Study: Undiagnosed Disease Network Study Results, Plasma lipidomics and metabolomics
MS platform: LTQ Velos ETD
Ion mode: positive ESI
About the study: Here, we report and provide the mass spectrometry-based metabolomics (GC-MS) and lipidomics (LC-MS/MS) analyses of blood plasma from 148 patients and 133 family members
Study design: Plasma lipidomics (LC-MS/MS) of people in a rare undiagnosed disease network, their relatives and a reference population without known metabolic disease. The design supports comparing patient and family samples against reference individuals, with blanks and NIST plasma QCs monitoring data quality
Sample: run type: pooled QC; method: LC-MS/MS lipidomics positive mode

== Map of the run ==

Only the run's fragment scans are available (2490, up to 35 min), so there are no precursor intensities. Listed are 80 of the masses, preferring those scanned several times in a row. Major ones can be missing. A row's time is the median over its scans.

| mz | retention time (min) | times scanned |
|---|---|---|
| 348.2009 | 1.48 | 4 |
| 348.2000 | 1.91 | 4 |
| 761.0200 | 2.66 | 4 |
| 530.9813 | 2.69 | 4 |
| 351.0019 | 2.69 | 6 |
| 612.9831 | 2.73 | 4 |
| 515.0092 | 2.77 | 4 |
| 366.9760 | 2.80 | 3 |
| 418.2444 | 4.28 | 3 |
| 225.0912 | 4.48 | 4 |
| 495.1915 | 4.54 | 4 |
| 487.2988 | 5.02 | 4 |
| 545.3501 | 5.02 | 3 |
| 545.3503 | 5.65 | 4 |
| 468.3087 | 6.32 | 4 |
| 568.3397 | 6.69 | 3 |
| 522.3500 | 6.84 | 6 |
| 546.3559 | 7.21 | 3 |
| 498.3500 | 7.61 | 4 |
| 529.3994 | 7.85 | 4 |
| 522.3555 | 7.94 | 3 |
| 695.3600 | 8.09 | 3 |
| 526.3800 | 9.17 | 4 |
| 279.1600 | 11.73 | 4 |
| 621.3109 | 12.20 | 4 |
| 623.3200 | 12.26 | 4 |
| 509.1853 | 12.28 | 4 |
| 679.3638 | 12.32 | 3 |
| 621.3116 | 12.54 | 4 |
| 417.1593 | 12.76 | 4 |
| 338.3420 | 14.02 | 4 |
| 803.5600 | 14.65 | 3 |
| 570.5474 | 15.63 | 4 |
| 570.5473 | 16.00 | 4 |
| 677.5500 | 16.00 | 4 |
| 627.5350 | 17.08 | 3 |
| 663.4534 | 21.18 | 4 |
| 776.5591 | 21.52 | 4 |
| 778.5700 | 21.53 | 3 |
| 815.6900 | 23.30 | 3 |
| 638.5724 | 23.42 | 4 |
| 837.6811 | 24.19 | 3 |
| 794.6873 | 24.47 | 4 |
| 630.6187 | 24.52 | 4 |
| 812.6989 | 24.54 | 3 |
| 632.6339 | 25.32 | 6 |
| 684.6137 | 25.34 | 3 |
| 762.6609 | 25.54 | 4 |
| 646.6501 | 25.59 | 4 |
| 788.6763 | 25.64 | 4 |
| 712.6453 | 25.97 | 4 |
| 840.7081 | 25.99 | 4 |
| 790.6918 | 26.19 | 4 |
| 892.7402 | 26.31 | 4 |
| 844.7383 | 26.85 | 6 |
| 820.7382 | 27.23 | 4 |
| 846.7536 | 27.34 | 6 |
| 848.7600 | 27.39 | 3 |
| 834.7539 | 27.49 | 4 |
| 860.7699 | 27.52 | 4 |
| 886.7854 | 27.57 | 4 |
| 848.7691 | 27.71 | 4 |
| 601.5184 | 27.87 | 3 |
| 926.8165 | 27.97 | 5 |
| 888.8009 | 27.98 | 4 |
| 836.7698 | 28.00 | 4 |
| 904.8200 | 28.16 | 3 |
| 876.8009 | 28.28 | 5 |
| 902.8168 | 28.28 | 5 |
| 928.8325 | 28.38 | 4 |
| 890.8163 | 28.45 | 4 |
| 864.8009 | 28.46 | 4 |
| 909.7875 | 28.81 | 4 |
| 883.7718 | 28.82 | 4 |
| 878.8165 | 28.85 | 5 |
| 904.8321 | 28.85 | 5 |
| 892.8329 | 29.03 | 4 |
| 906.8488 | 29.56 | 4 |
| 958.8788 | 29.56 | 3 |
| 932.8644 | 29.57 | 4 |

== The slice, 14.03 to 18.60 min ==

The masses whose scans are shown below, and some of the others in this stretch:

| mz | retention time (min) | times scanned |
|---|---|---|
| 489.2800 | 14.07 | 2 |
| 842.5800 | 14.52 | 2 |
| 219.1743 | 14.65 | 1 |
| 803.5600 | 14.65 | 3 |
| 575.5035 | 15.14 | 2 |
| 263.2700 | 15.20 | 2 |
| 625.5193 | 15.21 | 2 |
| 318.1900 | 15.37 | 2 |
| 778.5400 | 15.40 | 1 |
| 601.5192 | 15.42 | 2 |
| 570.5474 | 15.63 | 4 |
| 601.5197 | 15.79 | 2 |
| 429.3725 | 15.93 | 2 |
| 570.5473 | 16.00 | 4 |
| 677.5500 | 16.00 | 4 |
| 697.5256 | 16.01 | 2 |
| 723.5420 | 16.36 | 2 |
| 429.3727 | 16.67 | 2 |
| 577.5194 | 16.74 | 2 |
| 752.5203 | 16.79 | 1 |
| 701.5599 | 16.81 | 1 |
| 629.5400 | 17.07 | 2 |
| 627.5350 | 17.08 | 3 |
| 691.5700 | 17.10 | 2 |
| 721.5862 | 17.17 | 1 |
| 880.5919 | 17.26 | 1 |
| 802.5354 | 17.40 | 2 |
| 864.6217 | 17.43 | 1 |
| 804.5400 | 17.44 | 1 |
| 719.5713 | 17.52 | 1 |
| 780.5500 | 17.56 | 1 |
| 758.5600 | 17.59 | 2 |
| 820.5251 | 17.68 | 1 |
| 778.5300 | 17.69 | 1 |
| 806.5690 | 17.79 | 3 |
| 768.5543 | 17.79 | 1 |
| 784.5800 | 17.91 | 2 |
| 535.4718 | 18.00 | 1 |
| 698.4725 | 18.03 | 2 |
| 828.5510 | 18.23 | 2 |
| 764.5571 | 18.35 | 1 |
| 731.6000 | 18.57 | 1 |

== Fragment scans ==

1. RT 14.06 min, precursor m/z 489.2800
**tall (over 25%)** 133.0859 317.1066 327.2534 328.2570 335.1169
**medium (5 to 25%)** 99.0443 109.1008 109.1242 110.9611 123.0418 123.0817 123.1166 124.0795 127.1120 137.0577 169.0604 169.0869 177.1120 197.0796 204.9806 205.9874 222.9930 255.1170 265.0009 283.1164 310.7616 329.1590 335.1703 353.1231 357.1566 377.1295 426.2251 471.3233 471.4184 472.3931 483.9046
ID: Low-mass fragments fit 169.0869 C9H13O3+, 169.0604 C7H9N2O3+, 127.1120 C8H15O+, 123.1166 C9H15+, 109.1008 C8H13+, 99.0443 C5H7O2+.

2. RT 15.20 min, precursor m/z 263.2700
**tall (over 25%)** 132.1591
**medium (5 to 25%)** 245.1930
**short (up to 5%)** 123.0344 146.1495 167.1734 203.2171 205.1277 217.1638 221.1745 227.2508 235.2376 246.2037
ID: Tentative composition C14H35N2O2+. A better scan would help confirm this. Some main peaks are unassigned, so the spectrum may be mixed.

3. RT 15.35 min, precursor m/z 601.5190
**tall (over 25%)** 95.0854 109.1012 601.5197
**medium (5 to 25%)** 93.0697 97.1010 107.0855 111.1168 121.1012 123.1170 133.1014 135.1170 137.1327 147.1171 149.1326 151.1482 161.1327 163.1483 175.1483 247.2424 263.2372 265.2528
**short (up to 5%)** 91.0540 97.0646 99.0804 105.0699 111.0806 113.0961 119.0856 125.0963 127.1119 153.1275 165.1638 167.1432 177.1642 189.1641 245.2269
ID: Likely formula C39H70O5 ([M+H-H2O]+, ion C39H69O4+). (p = 0.84).
Annotated peaks: m/z 91.0540 C7H7+; m/z 93.0697 C7H9+; m/z 95.0854 C7H11+; m/z 97.0646 C6H9O+; m/z 97.1010 C7H13+; m/z 99.0804 C6H11O+; m/z 105.0699 C8H9+; m/z 107.0855 C8H11+; m/z 109.1012 C8H13+; m/z 111.0806 C7H11O+; m/z 111.1168 C8H15+; m/z 113.0961 C7H13O+; m/z 119.0856 C9H11+; m/z 121.1012 C9H13+; m/z 123.1170 C9H15+; m/z 125.0963 C8H13O+; m/z 127.1119 C8H15O+; m/z 133.1014 C10H13+; m/z 135.1170 C10H15+; m/z 137.1327 C10H17+; m/z 147.1171 C11H15+; m/z 149.1326 C11H17+; m/z 151.1482 C11H19+; m/z 153.1275 C10H17O+; m/z 161.1327 C12H17+; m/z 163.1483 C12H19+; m/z 165.1638 C12H21+; m/z 167.1432 C11H19O+; m/z 175.1483 C13H19+; m/z 177.1642 C13H21+; m/z 189.1641 C14H21+; m/z 245.2269 C18H29+; m/z 247.2424 C18H31+; m/z 263.2372 C18H31O+; m/z 265.2528 C18H33O+; m/z 601.5197 precursor

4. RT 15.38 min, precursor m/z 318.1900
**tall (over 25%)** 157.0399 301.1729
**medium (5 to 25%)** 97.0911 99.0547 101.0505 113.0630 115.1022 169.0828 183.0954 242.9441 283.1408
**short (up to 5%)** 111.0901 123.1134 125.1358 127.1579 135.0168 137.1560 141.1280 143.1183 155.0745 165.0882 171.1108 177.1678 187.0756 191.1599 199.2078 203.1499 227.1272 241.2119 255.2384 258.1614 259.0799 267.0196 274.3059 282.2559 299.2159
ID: Ion formula C15H28NO6+; adduct and structure open. A better scan would help confirm this. Some main peaks are unassigned, so the spectrum may be mixed.

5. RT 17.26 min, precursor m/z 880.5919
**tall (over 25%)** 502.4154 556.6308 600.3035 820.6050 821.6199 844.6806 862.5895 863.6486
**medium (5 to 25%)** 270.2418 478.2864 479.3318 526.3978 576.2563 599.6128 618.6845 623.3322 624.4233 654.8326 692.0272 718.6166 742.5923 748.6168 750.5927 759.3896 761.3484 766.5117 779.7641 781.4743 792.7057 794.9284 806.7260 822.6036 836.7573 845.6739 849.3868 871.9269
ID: Tentative composition C45H87NO13P+. A better scan would help confirm this.

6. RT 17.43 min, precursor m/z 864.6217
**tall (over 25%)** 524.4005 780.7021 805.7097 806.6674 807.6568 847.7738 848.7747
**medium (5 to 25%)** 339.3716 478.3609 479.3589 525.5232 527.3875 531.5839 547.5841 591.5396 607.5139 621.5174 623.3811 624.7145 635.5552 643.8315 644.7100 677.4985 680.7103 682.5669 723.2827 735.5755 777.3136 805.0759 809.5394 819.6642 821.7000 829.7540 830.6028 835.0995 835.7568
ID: Tentative composition C46H90NO11S+. A better scan would help confirm this. Some main peaks are unassigned, so the spectrum may be mixed.

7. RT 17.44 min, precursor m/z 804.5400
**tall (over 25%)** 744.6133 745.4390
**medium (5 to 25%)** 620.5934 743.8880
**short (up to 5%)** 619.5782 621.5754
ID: Tentative composition C44H78NNaO8P+. What was isolated is the M+2 isotope of that ion.

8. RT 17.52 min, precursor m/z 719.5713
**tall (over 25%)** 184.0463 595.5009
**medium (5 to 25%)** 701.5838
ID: Tentative composition C39H80N2O7P+. A better scan would help confirm this.

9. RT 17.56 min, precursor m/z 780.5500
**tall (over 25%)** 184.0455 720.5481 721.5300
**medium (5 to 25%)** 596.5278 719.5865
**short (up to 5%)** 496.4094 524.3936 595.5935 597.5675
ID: Tentative composition C44H79NO8P+.

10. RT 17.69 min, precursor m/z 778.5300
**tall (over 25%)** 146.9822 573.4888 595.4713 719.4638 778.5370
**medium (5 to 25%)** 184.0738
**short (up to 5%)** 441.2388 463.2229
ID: Tentative composition C42H78NNaO8P+. (p = 0.51).
Annotated peaks: m/z 146.9822 C2H5NaO4P+; m/z 719.4638 C39H69NaO8P+ loss of C3H9N; m/z 778.5370 precursor

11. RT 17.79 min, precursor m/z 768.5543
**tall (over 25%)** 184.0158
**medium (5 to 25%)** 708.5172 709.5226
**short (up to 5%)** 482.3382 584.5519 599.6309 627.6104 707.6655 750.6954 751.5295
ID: Tentative composition C43H79NO8P+.
Annotated peaks: m/z 184.0158 C7H7NO3P+

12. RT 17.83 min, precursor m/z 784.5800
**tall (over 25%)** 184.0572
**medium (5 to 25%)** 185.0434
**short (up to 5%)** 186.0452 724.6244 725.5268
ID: Tentative composition C44H83NO8P+. A better scan would help confirm this.

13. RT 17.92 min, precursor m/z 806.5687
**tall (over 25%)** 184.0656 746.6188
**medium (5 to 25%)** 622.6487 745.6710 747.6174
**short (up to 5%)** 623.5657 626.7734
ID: Tentative composition C46H81NO8P+. (p = 0.77)

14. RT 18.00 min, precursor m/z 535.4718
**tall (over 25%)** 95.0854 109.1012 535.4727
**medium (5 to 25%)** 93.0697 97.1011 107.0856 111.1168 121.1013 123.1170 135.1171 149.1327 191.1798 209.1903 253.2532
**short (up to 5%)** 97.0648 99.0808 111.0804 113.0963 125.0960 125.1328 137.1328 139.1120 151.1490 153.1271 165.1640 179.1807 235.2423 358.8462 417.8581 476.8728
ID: Tentative composition C34H63O4+.
Annotated peaks: m/z 93.0697 C7H9+; m/z 95.0854 C7H11+; m/z 97.0648 C6H9O+; m/z 97.1011 C7H13+; m/z 107.0856 C8H11+; m/z 109.1012 C8H13+; m/z 111.0804 C7H11O+; m/z 111.1168 C8H15+; m/z 121.1013 C9H13+; m/z 123.1170 C9H15+; m/z 125.0960 C8H13O+; m/z 125.1328 C9H17+; m/z 135.1171 C10H15+; m/z 137.1328 C10H17+; m/z 149.1327 C11H17+; m/z 151.1490 C11H19+; m/z 153.1271 C10H17O+; m/z 191.1798 C14H23+; m/z 209.1903 C14H25O+; m/z 235.2423 C17H31+; m/z 253.2532 C17H33O+; m/z 535.4727 precursor

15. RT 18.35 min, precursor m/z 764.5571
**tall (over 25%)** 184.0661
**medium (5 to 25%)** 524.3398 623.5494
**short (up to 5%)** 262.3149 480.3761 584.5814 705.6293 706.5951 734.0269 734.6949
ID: Tentative composition C44H79NO7P+.

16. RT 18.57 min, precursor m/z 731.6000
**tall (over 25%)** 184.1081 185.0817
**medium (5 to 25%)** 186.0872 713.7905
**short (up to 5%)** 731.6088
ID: Tentative composition C41H82N2O6P+. What was isolated is the M+2 isotope of that ion.

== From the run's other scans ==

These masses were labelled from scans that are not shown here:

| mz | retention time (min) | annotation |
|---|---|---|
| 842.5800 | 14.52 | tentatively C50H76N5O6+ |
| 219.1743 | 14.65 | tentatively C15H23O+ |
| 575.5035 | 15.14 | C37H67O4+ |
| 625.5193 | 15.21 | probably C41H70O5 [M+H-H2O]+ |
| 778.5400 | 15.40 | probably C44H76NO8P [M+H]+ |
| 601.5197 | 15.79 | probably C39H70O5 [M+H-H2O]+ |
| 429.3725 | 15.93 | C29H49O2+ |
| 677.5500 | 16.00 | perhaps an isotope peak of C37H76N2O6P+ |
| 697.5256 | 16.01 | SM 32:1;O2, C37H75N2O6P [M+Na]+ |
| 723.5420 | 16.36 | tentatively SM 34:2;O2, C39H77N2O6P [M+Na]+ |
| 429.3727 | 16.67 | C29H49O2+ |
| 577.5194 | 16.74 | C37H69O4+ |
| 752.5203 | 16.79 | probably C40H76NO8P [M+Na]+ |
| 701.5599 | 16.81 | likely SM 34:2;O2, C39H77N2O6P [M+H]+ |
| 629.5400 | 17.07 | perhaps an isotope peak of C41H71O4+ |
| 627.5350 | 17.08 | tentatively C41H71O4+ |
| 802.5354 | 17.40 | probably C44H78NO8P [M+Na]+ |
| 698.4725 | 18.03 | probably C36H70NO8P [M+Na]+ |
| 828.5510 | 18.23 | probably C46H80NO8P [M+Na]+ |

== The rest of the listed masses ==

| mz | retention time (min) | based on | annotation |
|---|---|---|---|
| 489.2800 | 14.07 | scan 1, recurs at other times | unknown (perhaps background, or a peak's tail) |
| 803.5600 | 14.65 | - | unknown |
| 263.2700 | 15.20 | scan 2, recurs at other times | tentatively C14H35N2O2+ (the spectrum may be mixed) (perhaps background, or a peak's tail) |
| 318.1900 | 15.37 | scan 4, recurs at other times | probably C15H28NO6+ (the spectrum may be mixed) (perhaps background, or a peak's tail) |
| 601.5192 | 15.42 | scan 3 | probably C39H70O5 [M+H-H2O]+ |
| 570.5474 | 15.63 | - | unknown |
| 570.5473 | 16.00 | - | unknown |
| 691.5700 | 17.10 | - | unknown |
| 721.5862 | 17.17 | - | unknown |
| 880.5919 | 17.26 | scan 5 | tentatively C45H87NO13P+ |
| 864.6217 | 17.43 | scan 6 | tentatively C46H90NO11S+ (the spectrum may be mixed) |
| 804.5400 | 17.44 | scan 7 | perhaps an isotope peak of C44H78NNaO8P+ |
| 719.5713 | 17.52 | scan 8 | tentatively C39H80N2O7P+ |
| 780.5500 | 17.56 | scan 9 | tentatively C44H79NO8P+ |
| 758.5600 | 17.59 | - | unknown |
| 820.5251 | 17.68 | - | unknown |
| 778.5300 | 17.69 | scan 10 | tentatively C42H78NNaO8P+ |
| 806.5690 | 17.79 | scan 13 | tentatively C46H81NO8P+ |
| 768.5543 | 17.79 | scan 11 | tentatively C43H79NO8P+ |
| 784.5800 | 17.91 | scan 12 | tentatively C44H83NO8P+ |
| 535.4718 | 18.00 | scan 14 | tentatively C34H63O4+ |
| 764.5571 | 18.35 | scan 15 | tentatively C44H79NO7P+ |
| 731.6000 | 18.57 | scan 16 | perhaps an isotope peak of C41H82N2O6P+ |